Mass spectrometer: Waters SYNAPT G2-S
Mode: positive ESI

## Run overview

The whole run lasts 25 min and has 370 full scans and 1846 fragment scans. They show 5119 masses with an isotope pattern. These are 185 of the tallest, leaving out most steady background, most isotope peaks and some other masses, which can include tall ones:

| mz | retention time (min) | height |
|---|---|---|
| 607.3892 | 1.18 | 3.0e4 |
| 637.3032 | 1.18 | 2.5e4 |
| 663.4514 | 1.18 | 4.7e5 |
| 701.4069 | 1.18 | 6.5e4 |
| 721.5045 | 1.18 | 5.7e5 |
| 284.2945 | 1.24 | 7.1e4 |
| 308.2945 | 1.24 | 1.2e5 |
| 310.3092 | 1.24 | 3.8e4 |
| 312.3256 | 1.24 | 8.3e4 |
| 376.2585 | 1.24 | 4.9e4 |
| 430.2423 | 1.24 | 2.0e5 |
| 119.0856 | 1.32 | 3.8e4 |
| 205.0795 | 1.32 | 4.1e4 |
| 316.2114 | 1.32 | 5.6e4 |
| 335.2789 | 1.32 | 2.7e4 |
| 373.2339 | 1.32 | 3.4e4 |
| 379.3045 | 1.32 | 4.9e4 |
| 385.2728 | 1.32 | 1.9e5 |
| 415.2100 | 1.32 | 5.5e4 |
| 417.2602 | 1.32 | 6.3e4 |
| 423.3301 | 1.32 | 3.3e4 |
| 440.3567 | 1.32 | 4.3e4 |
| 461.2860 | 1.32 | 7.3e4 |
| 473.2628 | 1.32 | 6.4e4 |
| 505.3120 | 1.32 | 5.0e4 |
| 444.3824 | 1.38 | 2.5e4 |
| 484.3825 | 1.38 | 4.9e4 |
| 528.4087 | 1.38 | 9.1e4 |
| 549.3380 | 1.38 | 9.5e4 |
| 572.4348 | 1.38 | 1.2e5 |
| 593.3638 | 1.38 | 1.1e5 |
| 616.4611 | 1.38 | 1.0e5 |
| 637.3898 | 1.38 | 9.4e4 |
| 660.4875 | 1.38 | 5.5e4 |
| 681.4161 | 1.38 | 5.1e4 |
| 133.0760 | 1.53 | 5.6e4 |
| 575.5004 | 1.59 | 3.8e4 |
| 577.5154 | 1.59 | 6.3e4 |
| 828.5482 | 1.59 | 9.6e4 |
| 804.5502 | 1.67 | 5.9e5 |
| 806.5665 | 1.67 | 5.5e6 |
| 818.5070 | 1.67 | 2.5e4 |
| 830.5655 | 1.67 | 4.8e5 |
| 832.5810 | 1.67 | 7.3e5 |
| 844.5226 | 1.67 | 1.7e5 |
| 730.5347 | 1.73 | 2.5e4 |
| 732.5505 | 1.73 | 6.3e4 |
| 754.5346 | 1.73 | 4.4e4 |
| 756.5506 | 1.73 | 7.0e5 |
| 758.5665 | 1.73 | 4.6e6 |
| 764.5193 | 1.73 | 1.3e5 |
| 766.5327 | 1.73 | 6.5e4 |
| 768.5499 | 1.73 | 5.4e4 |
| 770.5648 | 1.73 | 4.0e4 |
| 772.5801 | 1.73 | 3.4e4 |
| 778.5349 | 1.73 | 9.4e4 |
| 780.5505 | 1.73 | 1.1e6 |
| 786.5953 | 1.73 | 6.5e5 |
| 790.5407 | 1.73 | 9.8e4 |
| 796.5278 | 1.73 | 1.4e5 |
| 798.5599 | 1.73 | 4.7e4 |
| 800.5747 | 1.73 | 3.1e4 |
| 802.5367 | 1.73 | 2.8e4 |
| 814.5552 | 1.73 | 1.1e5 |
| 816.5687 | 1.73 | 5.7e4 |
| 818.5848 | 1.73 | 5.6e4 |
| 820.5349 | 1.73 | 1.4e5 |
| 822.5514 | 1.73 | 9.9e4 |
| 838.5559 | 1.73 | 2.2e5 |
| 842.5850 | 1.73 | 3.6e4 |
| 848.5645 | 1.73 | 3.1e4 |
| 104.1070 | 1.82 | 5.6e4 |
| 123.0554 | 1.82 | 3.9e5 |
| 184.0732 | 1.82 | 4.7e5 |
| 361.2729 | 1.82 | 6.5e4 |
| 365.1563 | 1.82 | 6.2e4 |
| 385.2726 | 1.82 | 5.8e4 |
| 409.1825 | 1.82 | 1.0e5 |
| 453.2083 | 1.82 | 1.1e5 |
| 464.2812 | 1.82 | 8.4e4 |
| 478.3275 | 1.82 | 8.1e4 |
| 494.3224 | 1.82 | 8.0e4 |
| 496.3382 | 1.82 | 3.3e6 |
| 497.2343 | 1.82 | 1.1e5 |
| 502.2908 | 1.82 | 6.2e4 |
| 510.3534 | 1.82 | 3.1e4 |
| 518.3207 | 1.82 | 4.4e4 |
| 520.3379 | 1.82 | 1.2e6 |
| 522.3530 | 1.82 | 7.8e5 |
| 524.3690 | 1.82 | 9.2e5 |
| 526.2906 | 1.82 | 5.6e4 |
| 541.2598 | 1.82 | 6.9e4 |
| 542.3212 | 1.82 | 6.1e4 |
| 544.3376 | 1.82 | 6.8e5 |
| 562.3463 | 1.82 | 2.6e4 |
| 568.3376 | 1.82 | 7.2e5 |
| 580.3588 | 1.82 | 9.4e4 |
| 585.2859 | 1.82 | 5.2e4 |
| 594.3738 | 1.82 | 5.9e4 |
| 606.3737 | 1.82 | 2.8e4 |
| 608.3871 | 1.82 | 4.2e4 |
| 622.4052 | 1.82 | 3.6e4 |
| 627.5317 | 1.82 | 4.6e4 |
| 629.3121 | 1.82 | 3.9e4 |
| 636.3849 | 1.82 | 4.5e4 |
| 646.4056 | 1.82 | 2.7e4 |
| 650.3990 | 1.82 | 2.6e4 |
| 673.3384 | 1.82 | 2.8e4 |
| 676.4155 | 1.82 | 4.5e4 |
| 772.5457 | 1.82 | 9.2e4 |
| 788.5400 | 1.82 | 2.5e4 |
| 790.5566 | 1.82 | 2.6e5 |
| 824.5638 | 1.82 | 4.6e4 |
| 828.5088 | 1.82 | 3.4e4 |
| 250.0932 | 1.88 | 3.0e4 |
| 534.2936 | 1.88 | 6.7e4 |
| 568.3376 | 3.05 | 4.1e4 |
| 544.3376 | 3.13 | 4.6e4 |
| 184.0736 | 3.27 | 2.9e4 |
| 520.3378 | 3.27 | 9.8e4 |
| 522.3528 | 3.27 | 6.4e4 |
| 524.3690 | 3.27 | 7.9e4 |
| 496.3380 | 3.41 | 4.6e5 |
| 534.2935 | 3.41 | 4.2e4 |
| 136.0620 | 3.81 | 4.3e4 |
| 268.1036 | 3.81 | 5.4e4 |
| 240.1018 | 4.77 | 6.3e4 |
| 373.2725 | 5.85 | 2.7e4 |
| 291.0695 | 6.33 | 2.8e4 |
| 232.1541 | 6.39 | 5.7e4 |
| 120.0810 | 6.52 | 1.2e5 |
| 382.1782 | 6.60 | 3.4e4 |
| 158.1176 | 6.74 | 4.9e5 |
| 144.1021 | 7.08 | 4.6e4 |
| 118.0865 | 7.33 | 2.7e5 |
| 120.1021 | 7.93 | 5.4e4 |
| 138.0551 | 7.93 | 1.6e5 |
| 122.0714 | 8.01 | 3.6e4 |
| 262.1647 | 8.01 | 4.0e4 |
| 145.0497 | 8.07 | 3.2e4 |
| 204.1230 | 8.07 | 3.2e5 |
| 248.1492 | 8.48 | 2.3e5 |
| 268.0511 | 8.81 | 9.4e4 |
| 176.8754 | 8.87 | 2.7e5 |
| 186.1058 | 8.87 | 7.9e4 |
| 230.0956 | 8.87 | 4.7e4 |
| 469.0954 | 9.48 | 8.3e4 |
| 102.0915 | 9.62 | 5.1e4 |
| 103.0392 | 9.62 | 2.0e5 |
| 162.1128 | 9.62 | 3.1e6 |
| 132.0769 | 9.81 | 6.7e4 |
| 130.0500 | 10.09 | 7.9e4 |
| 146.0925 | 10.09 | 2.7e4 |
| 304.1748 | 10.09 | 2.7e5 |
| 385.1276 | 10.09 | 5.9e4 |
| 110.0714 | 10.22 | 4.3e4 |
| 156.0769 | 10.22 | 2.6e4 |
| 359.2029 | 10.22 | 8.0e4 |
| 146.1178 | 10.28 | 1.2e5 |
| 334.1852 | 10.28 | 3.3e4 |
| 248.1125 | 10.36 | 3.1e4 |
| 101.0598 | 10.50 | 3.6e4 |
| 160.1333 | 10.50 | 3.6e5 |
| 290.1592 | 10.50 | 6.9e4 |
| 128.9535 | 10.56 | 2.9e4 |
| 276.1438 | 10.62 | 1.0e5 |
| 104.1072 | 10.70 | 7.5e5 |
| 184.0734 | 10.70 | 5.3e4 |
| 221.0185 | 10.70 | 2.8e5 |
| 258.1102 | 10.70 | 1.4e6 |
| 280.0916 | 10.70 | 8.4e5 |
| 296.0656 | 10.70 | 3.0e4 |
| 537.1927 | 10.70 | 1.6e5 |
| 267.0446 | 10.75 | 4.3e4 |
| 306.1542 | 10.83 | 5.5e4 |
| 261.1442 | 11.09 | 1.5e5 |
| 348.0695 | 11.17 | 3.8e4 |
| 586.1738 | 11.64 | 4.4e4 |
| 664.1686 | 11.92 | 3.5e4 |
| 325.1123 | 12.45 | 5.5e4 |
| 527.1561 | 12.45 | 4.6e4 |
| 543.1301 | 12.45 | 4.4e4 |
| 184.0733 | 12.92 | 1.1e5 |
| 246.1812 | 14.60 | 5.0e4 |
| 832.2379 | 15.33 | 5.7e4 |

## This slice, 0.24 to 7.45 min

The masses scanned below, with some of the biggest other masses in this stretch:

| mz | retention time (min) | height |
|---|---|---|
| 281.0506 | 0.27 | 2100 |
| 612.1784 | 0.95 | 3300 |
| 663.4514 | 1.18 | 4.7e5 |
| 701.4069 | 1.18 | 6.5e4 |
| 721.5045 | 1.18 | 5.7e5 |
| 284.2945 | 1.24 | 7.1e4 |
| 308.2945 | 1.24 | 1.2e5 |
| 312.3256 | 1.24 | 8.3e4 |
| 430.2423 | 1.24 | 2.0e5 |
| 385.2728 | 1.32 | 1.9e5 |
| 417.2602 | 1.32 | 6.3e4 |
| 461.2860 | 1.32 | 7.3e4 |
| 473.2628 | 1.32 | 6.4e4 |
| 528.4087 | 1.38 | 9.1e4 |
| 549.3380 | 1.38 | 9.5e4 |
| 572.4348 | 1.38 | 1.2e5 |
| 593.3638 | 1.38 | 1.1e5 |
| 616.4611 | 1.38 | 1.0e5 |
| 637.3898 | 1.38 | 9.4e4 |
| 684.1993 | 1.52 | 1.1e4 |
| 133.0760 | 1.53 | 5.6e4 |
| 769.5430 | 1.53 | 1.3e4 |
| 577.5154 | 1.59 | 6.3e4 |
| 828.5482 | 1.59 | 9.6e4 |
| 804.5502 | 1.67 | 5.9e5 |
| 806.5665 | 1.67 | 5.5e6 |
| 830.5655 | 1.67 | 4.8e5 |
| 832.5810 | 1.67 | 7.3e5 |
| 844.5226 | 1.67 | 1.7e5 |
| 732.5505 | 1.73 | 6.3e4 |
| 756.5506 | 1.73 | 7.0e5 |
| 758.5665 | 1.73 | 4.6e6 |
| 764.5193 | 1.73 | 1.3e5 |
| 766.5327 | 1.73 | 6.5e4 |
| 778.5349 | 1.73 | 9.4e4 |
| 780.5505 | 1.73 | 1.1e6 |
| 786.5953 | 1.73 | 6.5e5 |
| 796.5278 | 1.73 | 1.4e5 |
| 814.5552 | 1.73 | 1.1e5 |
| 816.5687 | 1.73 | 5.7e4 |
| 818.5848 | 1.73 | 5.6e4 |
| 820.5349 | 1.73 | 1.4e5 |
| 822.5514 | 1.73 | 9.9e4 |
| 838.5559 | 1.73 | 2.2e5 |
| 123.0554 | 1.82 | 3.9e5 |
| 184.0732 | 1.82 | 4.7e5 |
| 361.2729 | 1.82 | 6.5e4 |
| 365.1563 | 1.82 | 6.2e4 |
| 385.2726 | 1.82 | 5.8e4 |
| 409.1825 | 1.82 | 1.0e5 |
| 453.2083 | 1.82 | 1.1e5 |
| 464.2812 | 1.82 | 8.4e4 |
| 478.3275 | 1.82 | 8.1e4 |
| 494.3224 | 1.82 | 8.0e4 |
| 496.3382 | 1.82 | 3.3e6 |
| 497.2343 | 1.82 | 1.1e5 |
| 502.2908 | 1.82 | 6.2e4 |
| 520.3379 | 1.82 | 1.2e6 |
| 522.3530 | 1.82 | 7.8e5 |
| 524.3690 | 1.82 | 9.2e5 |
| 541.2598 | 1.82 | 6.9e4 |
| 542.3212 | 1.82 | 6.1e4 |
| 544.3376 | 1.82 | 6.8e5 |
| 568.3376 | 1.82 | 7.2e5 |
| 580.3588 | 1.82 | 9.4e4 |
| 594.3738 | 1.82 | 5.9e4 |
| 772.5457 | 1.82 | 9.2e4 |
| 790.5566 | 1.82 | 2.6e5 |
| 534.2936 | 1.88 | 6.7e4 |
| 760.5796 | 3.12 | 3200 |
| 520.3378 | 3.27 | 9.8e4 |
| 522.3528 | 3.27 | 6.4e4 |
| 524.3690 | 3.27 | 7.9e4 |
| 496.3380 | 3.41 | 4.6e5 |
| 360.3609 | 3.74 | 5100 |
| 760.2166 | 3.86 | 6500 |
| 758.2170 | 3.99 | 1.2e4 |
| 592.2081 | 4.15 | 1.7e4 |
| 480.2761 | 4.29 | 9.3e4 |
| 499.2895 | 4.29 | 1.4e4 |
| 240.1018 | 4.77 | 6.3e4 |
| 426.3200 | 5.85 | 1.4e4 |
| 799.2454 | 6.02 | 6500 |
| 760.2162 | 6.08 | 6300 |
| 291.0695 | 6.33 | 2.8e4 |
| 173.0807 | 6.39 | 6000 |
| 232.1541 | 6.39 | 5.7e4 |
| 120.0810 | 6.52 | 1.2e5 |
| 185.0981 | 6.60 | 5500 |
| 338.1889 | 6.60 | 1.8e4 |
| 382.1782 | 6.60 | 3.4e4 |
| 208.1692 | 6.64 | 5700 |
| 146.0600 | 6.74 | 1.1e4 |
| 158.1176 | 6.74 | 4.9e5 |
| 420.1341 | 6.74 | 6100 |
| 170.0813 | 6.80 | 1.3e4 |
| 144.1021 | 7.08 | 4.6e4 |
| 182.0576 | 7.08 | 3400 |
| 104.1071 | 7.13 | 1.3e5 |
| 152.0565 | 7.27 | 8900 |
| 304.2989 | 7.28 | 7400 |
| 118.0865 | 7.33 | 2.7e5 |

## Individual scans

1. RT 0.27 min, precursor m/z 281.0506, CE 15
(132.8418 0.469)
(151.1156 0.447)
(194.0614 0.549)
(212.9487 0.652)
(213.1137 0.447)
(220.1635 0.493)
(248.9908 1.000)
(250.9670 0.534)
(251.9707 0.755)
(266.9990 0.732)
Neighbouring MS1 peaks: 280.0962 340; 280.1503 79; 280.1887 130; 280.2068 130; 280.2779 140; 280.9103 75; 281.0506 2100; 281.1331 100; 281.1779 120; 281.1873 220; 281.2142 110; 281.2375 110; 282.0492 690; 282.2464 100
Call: No confident formula. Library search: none.

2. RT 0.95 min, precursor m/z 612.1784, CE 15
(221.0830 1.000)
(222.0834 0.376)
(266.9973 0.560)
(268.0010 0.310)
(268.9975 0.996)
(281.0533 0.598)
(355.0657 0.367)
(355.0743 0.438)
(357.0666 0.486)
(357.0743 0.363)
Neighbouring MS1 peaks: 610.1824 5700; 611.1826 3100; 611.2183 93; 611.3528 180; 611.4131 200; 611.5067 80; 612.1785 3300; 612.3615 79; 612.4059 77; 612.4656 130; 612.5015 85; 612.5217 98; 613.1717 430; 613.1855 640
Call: Likely siloxane background ion. This scan alone may not settle the call.

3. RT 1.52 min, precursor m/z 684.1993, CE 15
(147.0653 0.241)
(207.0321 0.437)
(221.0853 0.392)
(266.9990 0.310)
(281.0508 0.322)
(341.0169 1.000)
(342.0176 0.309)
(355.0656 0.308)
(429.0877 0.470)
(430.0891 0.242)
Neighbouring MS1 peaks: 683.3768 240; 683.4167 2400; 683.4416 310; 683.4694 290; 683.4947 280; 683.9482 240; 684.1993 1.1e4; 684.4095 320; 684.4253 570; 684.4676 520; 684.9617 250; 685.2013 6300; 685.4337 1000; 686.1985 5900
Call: Likely siloxane background ion.

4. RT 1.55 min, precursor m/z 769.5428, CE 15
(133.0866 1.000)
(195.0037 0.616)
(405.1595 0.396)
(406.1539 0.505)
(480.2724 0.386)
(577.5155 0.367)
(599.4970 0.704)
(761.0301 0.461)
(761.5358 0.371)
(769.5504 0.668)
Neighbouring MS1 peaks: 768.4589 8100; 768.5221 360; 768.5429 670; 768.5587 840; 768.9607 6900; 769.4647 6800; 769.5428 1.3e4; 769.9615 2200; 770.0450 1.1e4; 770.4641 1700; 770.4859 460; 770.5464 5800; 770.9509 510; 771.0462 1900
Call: Fragments with one fitting formula: 133.0866 C6H13O3+. Possible markers: 133.0866 (polyethylene glycol unit). No confident formula. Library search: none. The spectrum may be mixed.

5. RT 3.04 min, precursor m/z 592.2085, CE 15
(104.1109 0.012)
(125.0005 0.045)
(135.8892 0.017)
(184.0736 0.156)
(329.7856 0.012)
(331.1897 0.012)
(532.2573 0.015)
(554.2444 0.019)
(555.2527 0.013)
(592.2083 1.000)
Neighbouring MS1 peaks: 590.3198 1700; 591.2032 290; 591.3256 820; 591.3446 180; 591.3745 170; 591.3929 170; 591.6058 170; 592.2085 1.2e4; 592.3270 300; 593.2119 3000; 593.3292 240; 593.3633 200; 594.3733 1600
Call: No confident formula. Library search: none.

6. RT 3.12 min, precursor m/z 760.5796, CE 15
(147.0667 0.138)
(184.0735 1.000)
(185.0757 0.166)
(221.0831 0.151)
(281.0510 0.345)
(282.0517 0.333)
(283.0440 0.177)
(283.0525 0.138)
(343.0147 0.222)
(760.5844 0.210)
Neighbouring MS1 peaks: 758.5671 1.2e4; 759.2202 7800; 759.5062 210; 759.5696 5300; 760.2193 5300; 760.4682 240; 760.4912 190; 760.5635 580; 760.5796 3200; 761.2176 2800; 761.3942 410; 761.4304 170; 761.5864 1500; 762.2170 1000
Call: Ion C42H83NO8P+, likely [M+H]+ of C42H82NO8P; structure open. The spectrum may be mixed.

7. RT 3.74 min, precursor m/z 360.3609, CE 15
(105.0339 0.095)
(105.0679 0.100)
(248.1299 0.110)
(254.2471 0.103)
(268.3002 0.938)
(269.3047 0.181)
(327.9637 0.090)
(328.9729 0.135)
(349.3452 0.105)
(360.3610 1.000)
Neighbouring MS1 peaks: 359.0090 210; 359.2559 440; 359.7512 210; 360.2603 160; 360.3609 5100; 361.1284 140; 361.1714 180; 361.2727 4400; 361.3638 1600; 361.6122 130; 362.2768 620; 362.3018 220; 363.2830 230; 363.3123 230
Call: Tentatively Cetalkonium, CCCCCCCCCCCCCCCC[N+](C)(C)Cc1ccccc1 or a related isomer (C25H46N, [M]+).
Fragment ions:
  360.3610 C25H46N+ (precursor)
  268.3002 C18H38N+ (loss of C7H8)

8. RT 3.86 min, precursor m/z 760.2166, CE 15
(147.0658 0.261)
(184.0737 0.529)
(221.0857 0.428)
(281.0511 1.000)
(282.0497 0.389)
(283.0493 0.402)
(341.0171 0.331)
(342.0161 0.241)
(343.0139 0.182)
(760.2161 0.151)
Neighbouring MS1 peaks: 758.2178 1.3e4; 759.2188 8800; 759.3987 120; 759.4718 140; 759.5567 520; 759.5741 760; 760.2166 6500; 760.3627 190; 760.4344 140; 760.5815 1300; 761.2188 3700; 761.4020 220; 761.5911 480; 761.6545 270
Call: Likely siloxane background ion.

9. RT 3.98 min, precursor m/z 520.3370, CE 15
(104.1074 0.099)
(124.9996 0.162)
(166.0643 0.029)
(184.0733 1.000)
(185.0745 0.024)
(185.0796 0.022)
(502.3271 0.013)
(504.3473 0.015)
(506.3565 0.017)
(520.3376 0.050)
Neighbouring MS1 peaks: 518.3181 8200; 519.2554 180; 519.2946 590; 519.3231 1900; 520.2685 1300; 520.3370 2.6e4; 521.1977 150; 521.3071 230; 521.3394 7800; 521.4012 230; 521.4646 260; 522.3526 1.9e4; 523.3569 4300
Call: Fragments are those of a lysophosphatidylcholine. Mass fits LPC 18:2, C26H50NO7P, as [M+H]+. Double-bond position and branching are not determined.
Fragment ions:
  520.3376 C26H51NO7P+ (precursor)
  184.0733 C5H15NO4P+
  124.9996 C2H6O4P+
  104.1074 C5H14NO+

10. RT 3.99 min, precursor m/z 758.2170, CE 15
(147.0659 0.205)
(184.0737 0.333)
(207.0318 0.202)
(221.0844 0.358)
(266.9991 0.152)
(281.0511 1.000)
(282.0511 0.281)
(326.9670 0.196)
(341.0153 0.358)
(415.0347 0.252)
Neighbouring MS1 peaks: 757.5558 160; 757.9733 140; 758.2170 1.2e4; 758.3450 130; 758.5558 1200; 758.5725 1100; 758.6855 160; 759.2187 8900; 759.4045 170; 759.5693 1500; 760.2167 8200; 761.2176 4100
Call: Likely siloxane background ion.

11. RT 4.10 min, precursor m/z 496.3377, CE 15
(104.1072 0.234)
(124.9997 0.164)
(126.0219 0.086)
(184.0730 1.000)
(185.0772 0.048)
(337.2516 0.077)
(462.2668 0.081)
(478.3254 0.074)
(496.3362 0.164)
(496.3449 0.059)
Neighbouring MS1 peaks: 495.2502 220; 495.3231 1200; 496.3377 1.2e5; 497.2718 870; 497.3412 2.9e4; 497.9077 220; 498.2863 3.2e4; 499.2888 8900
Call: Lipid: LPC 16:0 (C24H50NO7P, [M+H]+).
Fragment ions:
  496.3449 C24H51NO7P+ (precursor)
  496.3362 C24H51NO7P+ (precursor)
  337.2516 C17H38O4P+
  184.0730 C5H15NO4P+
  124.9997 C2H6O4P+
  104.1072 C5H14NO+

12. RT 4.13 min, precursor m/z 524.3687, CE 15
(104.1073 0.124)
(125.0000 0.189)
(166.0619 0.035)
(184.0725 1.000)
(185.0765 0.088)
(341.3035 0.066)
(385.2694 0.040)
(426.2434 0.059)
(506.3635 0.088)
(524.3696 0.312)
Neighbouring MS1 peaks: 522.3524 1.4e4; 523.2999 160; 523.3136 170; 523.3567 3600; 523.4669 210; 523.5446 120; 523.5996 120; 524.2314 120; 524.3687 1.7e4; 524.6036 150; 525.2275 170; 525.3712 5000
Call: lysophosphatidylcholine; LPC 18:0; C26H54NO7P; [M+H]+.
Fragment ions:
  524.3696 C26H55NO7P+ (precursor)
  506.3635 C26H53NO6P+ (loss of H2O)
  385.2694 C18H42O6P+
  341.3035 C21H41O3+
  184.0725 C5H15NO4P+
  125.0000 C2H6O4P+
  104.1073 C5H14NO+

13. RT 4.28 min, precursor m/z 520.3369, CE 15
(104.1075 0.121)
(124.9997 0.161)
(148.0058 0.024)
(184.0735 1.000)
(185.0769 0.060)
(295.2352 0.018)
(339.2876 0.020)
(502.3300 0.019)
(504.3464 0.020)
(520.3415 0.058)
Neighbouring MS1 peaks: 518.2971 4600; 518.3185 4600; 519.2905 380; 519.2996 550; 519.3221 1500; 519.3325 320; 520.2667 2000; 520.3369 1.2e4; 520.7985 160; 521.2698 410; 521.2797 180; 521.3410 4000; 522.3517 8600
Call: Level 3: LPC 18:2 | C26H50NO7P | [M+H]+.
Fragment ions:
  520.3415 C26H51NO7P+ (precursor)
  184.0735 C5H15NO4P+
  124.9997 C2H6O4P+
  104.1075 C5H14NO+

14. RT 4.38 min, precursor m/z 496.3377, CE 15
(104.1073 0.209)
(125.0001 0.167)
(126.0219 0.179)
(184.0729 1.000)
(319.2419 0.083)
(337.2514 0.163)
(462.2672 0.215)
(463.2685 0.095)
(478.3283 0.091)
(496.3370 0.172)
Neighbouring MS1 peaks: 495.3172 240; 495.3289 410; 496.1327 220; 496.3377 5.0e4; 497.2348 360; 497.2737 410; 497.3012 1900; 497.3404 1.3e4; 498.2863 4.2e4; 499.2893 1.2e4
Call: Level 3: LPC 16:0 | C24H50NO7P | [M+H]+.
Fragment ions:
  496.3370 C24H51NO7P+ (precursor)
  478.3283 C24H49NO6P+ (loss of H2O)
  337.2514 C17H38O4P+
  319.2419 C17H36O3P+
  184.0729 C5H15NO4P+
  125.0001 C2H6O4P+
  104.1073 C5H14NO+

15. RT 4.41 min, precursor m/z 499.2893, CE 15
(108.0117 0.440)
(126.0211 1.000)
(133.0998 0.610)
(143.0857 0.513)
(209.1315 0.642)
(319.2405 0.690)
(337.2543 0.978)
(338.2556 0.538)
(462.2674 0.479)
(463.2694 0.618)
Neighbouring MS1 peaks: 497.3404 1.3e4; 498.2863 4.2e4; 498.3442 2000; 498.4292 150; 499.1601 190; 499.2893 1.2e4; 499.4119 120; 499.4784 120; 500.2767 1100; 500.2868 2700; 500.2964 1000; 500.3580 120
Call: Likely Taurocholic acid, CC(CCC(=O)NCCS(=O)(=O)O)C1CCC2C3C(O)CC4CC(O)CCC4(C)C3CC(O)C12C or a close isomer (C26H45NO7S, [M+H-H2O]+). The selected precursor is its M+1 isotope peak.

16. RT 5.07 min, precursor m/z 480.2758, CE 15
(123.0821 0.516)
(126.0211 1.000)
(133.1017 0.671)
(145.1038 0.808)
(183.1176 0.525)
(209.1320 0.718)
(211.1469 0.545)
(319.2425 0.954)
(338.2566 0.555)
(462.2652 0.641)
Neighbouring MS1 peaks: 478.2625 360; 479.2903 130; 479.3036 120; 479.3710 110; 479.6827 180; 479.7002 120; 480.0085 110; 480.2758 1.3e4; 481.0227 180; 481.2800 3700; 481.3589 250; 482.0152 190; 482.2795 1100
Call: Ion formula C26H42NO5S+; adduct and structure open.
Fragment ions:
  462.2652 C26H40NO4S+ (loss of H2O)
  319.2425 C24H31+
  211.1469 C16H19+
  209.1320 C16H17+
  183.1176 C14H15+
  145.1038 C8H17S+
  133.1017 C10H13+
  126.0211 C2H8NO3S+

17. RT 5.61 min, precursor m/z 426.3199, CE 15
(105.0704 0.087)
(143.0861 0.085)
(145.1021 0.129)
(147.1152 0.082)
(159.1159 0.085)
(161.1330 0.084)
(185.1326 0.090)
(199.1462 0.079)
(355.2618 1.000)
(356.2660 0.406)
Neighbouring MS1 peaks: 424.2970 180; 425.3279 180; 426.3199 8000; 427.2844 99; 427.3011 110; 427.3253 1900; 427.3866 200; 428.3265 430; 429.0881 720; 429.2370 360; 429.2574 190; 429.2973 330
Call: [M+NH4]+ of C24H40O5: cholic acid, CC(CCC(=O)O)C1CCC2C3C(O)CC4CC(O)CCC4(C)C3CC(O)C12C, or an isomer much like it.
Ranked candidates for C24H40O5 [M+NH4]+:
  cholic acid, CC(CCC(=O)O)C1CCC2C3C(O)CC4CC(O)CCC4(C)C3CC(O)C12C 0.44
  Muricholic acid, CC(CCC(=O)O)C1CCC2C3C(O)C(O)C4CC(O)CCC4(C)C3CCC12C 0.10
  CC(CCC(=O)O)C1C(O)CC2C3C(O)CC4CCCCC4(C)C3CC(O)C21C 0.07
  CC(CCC(=O)O)C1CC(O)C2C3CCC4CC(O)CCC4(C)C3C(O)CC12C 0.05
  1,3,12-Trihydroxycholan-24-oic acid, CC(CCC(=O)O)C1CCC2C3CCC4CC(O)CC(O)C4(C)C3CC(O)C12C 0.04
  other 0.30
Fragment ions:
  355.2618 C24H35O2+
  185.1326 C14H17+
  161.1330 C12H17+
  159.1159 C12H15+
  145.1021 C11H13+
  143.0861 C11H11+
  105.0704 C8H9+

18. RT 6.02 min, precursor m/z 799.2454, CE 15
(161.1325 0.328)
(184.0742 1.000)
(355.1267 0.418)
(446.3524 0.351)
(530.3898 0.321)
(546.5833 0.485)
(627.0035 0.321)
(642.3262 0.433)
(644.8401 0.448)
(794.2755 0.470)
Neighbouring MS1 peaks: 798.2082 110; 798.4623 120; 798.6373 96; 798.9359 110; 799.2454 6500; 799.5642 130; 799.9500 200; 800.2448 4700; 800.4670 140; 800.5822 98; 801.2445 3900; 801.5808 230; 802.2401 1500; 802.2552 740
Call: Fragments with one fitting formula: 161.1325 C12H17+. No confident formula. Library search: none.

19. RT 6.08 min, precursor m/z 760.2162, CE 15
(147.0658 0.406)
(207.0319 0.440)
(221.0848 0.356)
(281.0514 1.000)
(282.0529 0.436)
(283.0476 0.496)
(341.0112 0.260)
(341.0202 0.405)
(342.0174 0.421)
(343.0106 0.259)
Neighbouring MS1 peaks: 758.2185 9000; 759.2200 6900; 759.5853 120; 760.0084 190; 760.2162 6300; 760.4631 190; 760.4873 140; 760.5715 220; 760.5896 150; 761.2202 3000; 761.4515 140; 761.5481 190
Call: Likely siloxane background ion.

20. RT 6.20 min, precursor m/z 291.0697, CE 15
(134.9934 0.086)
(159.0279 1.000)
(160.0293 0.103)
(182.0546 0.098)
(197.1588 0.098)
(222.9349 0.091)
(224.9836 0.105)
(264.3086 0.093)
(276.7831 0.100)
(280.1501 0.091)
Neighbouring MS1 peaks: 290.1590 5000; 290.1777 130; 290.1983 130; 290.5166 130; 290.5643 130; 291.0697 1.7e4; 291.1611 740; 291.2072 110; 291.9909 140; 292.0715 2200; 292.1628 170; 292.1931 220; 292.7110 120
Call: [M+Na]+ of C10H12N4O5, probably Inosine, O=c1nc[nH]c2c1ncn2C1OC(CO)C(O)C1O. This scan alone may not settle the call.
Ranked candidates for C10H12N4O5 [M+Na]+:
  Inosine, O=c1nc[nH]c2c1ncn2C1OC(CO)C(O)C1O 0.87
  other 0.13
Fragment ions:
  182.0546 C5H9N3NaO3+
  159.0279 C5H4N4NaO+

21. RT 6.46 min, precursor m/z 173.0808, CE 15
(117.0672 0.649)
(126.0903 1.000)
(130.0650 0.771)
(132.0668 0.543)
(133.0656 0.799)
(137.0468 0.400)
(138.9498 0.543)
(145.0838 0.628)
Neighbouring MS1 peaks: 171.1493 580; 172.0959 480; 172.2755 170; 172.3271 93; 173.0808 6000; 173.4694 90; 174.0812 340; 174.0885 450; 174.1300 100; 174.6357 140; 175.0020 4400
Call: Tentative composition C8H13O4+. Possibly formed in the source. Much of the strong signal is not assigned to this ion.

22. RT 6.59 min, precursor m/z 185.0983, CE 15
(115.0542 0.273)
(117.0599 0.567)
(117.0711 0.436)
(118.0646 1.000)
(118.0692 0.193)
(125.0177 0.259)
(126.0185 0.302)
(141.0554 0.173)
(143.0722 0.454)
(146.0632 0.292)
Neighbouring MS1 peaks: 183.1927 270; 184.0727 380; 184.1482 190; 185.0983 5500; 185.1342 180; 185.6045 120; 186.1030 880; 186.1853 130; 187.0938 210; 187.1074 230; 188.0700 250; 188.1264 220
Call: Fragments with one fitting formula: 117.0711 C9H9+. No confident formula. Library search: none.

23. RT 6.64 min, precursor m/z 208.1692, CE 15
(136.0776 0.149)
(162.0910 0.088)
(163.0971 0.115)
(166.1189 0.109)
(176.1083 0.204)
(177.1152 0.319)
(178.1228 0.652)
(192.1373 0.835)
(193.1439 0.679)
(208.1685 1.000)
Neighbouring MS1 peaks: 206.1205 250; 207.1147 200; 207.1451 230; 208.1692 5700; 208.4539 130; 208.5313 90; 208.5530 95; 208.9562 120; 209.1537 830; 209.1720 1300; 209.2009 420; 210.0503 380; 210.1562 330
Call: Tentative composition C13H22NO+. This scan alone may not settle the call.

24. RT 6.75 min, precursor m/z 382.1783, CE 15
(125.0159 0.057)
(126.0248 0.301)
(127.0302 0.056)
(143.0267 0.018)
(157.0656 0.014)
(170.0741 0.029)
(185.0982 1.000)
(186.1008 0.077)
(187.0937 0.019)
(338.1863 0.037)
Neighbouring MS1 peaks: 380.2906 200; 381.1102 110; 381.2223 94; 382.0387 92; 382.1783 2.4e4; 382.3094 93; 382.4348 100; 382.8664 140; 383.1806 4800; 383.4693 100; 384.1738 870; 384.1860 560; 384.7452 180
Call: Candidate ion formulas, none certain: C18H28N3O4S+, score 0.42. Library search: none.

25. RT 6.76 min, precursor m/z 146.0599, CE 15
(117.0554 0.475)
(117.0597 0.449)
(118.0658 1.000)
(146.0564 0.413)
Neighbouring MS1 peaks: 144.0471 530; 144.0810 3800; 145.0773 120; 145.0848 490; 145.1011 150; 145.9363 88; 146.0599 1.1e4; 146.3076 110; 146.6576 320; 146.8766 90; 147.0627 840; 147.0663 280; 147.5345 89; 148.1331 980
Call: Ion formula C9H8NO+; adduct and structure open. This scan alone may not settle the call.
Fragment ions:
  118.0658 C8H8N+ (loss of CO)

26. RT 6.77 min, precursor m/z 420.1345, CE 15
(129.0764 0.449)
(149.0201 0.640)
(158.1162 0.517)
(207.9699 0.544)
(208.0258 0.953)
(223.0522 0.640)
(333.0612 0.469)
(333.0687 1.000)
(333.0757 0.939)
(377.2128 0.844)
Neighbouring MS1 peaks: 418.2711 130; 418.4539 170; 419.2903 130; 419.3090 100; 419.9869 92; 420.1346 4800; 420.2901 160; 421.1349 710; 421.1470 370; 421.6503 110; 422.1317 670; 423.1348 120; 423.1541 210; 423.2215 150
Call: No confident formula. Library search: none.

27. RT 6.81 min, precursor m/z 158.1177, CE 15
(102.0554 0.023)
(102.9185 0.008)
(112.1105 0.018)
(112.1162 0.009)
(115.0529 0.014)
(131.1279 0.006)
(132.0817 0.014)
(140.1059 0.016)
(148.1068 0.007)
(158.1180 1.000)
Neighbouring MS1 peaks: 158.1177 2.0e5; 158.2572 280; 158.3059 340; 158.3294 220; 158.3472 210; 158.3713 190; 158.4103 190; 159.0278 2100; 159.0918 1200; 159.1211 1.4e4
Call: Ion formula C8H16NO2+; adduct and structure open. This scan alone may not settle the call.

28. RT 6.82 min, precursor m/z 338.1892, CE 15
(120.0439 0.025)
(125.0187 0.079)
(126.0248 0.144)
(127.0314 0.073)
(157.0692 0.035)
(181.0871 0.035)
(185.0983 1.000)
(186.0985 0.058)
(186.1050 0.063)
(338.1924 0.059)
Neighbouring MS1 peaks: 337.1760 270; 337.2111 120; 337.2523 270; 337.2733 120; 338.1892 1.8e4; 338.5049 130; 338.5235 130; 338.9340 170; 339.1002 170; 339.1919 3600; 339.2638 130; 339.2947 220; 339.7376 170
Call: Candidate ion formulas, none certain: C17H28N3O2S+, score 0.16. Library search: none.

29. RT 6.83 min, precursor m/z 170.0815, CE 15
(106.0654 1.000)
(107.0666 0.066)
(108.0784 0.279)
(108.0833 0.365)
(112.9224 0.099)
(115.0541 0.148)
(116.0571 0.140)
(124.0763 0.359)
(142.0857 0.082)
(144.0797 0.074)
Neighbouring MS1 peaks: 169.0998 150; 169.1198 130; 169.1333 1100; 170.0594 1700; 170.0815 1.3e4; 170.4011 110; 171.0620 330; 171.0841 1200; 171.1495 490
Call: Tentative composition C8H12NO3+.
Fragment ions:
  142.0857 C7H12NO2+ (loss of CO)
  124.0763 C7H10NO+ (loss of CH2O2)
  106.0654 C7H8N+ (loss of CH2O2 + H2O)

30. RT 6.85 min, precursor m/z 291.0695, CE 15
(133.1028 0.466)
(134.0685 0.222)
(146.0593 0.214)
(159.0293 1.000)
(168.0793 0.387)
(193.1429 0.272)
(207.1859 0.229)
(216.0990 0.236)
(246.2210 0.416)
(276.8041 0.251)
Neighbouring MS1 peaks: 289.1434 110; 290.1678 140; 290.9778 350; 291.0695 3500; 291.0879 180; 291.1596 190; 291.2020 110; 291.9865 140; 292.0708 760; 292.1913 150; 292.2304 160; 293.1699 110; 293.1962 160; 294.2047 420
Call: Ion formula C10H12N4NaO5+; adduct and structure open. This scan alone may not settle the call. Much of the strong signal is not assigned to this ion.

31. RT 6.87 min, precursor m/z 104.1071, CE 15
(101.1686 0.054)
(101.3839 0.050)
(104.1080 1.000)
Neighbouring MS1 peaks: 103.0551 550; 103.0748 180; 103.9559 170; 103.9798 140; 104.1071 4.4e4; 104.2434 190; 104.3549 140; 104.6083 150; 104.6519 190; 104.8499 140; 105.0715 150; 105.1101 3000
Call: Tentative composition C5H14NO+. Possibly formed in the source.

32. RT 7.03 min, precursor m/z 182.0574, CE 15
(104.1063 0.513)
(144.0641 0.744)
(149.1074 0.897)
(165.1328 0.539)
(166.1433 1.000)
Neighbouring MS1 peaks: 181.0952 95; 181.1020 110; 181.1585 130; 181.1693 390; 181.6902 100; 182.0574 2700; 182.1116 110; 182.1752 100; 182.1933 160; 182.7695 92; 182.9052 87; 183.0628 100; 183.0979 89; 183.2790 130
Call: Tentative composition C5H13NO4P+. Much of the strong signal is not assigned to this ion.

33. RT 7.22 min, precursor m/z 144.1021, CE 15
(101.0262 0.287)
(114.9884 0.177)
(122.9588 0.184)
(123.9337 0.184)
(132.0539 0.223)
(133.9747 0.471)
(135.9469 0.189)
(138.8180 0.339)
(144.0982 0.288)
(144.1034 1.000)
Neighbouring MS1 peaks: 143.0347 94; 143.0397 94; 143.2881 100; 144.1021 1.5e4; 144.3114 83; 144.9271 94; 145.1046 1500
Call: Tentative composition C7H14NO2+. This scan alone may not settle the call. Much of the strong signal is not assigned to this ion.

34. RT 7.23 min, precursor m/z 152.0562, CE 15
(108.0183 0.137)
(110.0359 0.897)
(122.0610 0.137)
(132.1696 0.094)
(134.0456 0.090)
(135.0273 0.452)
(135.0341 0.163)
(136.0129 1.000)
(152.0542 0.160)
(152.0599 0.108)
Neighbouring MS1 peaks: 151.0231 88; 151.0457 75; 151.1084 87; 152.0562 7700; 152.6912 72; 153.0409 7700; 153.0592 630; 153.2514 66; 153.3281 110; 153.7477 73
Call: Ion formula C5H6N5O+; adduct and structure open. This scan alone may not settle the call.

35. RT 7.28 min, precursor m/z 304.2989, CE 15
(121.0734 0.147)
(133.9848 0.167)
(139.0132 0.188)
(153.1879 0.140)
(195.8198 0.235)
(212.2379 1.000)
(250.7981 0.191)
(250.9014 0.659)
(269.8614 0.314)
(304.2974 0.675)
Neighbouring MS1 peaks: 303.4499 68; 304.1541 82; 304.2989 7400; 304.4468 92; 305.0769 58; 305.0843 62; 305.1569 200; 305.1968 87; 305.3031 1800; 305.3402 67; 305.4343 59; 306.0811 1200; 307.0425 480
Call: Tentatively Benzododecinium, CCCCCCCCCCCC[N+](C)(C)Cc1ccccc1 or a related isomer (C21H38N, [M]+). Much of the strong signal is not assigned to this ion.

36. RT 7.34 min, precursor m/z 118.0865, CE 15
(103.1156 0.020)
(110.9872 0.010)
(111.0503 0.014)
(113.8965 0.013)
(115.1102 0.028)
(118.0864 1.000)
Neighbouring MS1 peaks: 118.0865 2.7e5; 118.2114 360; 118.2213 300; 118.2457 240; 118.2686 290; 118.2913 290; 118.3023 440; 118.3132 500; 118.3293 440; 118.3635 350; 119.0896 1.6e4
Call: Tentative composition C5H12NO2+.

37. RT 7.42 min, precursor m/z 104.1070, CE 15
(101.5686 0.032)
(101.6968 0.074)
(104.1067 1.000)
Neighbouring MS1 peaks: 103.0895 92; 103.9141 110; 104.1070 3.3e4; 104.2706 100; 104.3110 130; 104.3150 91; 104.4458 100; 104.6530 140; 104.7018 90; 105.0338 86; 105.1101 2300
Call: Tentative composition C5H14NO+. Possibly formed in the source.

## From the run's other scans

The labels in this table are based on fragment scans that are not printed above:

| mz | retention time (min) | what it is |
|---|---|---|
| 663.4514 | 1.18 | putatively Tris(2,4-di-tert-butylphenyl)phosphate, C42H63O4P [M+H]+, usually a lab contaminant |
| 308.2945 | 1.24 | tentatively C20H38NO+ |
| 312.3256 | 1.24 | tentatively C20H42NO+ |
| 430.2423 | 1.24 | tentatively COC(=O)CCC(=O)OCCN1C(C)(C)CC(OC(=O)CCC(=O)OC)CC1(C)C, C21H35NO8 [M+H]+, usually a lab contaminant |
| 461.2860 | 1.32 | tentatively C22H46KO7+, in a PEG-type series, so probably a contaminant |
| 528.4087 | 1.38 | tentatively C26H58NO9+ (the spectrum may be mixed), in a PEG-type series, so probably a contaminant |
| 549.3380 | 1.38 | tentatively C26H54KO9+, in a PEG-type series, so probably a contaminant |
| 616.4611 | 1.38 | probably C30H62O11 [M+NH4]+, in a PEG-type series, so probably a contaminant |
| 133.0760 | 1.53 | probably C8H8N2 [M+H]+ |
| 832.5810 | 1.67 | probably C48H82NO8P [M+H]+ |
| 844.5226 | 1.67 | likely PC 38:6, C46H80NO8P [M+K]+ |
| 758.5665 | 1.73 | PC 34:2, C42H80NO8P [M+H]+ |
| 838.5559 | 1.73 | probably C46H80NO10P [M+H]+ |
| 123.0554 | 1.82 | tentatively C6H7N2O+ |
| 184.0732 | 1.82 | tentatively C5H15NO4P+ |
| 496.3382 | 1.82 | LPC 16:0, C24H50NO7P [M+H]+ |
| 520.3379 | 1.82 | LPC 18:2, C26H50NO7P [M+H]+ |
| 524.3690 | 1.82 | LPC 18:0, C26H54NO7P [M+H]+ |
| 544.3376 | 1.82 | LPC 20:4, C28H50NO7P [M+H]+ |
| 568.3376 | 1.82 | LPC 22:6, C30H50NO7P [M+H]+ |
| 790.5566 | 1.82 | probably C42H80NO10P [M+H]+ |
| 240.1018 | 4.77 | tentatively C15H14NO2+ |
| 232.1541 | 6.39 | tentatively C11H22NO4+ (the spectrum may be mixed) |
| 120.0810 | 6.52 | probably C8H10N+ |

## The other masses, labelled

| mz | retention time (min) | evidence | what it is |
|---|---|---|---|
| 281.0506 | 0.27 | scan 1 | unknown |
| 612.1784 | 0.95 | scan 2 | probably a siloxane background ion |
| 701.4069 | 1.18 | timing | probably [M+K]+ of the molecule that gives 663.4514 (putatively Tris(2,4-di-tert-butylphenyl)phosphate), usually a lab contaminant |
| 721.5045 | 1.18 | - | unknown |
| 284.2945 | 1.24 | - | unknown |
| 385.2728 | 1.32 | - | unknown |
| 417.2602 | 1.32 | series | probably an ethoxylated polymer, in a series with steps of C2H4O |
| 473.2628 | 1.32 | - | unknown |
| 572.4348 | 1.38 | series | probably an ethoxylated polymer, in a series with steps of C2H4O |
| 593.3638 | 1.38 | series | probably an ethoxylated polymer, in a series with steps of C2H4O |
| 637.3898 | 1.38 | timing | probably [M+K]+ of the molecule that gives 616.4611 (C30H62O11), in a PEG-type series, so probably a contaminant |
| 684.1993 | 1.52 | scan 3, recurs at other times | probably a siloxane background ion (perhaps background, or a peak's tail) |
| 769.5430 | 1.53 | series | probably an ethoxylated polymer, in a series with steps of C2H4O |
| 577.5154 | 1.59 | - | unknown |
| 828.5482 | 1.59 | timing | probably [M+Na]+ of the molecule that gives 844.5226 (likely PC 38:6) |
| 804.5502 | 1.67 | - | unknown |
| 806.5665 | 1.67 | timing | probably [M+H]+ of the molecule that gives 844.5226 (likely PC 38:6) |
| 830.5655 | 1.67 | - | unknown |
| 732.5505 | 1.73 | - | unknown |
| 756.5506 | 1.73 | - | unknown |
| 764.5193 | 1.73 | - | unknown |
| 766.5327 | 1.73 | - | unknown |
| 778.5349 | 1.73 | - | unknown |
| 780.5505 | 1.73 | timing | probably [M+Na]+ of the molecule that gives 758.5665 (PC 34:2) |
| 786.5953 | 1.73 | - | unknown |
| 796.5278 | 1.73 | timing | probably [M+K]+ of the molecule that gives 758.5665 (PC 34:2) |
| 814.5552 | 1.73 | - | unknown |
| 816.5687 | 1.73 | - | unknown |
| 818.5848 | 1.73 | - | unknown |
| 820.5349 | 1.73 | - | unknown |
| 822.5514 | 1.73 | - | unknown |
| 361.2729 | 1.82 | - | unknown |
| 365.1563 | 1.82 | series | probably an ethoxylated polymer, in a series with steps of C2H4O |
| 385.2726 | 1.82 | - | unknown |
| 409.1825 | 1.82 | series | probably an ethoxylated polymer, in a series with steps of C2H4O |
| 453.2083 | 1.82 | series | probably an ethoxylated polymer, in a series with steps of C2H4O |
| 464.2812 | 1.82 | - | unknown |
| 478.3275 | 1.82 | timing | probably [M+H-H2O]+ of the molecule that gives 496.3382 (LPC 16:0) |
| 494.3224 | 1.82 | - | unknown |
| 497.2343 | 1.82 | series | probably an ethoxylated polymer, in a series with steps of C2H4O |
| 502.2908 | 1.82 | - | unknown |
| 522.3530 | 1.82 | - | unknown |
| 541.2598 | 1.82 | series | probably an ethoxylated polymer, in a series with steps of C2H4O |
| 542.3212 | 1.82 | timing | probably [M+Na]+ of the molecule that gives 520.3379 (LPC 18:2) |
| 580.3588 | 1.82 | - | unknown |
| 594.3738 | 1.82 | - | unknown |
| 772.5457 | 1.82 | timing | probably [M+H-H2O]+ of the molecule that gives 790.5566 (C42H80NO10P) |
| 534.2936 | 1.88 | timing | probably [M+K]+ of the molecule that gives 496.3382 (LPC 16:0) |
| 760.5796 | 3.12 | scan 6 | probably C42H82NO8P [M+H]+ (the spectrum may be mixed) |
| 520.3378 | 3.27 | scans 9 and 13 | LPC 18:2, C26H50NO7P [M+H]+ |
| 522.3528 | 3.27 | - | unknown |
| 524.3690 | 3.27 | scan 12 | LPC 18:0, C26H54NO7P [M+H]+ |
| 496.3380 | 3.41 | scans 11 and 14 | LPC 16:0, C24H50NO7P [M+H]+ |
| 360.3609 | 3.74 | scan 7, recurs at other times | tentatively Cetalkonium or an isomer, C25H46N [M]+, usually a lab contaminant (perhaps background, or a peak's tail) |
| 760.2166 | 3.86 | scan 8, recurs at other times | probably a siloxane background ion (perhaps background, or a peak's tail) |
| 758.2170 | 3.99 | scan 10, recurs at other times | probably a siloxane background ion (perhaps background, or a peak's tail) |
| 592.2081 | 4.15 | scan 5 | unknown |
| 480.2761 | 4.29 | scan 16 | C26H42NO5S+ |
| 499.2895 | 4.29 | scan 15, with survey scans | probably an isotope peak of 498.2864 |
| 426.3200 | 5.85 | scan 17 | cholic acid or an isomer, C24H40O5 [M+NH4]+ |
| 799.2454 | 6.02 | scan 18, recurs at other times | unknown (perhaps background, or a peak's tail) |
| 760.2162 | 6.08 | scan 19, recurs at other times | probably a siloxane background ion (perhaps background, or a peak's tail) |
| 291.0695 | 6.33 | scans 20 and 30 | likely Inosine, C10H12N4O5 [M+Na]+ |
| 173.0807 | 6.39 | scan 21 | tentatively C8H13O4+ (the spectrum may be mixed) |
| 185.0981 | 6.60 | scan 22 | unknown |
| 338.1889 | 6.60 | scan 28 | unknown |
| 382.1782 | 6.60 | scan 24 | unknown |
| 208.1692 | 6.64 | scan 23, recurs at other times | tentatively C13H22NO+ (perhaps background, or a peak's tail) |
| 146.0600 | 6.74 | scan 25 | probably C9H8NO+ |
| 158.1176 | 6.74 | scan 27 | probably C8H16NO2+ |
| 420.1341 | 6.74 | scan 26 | unknown |
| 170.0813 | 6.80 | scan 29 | tentatively C8H12NO3+ |
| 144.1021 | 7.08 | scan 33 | tentatively C7H14NO2+ (the spectrum may be mixed) |
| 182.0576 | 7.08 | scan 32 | tentatively C5H13NO4P+ (the spectrum may be mixed) |
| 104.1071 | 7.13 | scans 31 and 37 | tentatively C5H14NO+ |
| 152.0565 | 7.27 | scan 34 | probably C5H6N5O+ |
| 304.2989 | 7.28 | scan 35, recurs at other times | tentatively Benzododecinium or an isomer, C21H38N [M]+ (the spectrum may be mixed), usually a lab contaminant (perhaps background, or a peak's tail) |
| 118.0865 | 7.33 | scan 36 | tentatively C5H12NO2+ |

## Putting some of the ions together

- At 1.18 min, 2 masses probably come from one molecule, putatively Tris(2,4-di-tert-butylphenyl)phosphate (C42H63O4P), usually a lab contaminant: 663.4514 [M+H]+ and 701.4069 [M+K]+.
- At 1.38 min, 2 masses probably come from one molecule, C30H62O11, in a PEG-type series, so probably a contaminant: 616.4611 [M+NH4]+ and 637.3898 [M+K]+.
- At 1.67 min, 3 masses probably come from one molecule, likely PC 38:6 (C46H80NO8P): 844.5226 [M+K]+, 806.5665 [M+H]+ and 828.5482 [M+Na]+.
- At 1.73 min, 3 masses probably come from one molecule, PC 34:2 (C42H80NO8P): 758.5665 [M+H]+, 780.5505 [M+Na]+ and 796.5278 [M+K]+.
- At 1.82 min, 3 masses probably come from one molecule, LPC 16:0 (C24H50NO7P): 496.3382 [M+H]+, 534.2936 [M+K]+ and 478.3275 [M+H-H2O]+.
- At 1.82 min, 2 masses probably come from one molecule, LPC 18:2 (C26H50NO7P): 520.3379 [M+H]+ and 542.3212 [M+Na]+.
- At 1.82 min, 2 masses probably come from one molecule, C42H80NO10P: 790.5566 [M+H]+ and 772.5457 [M+H-H2O]+.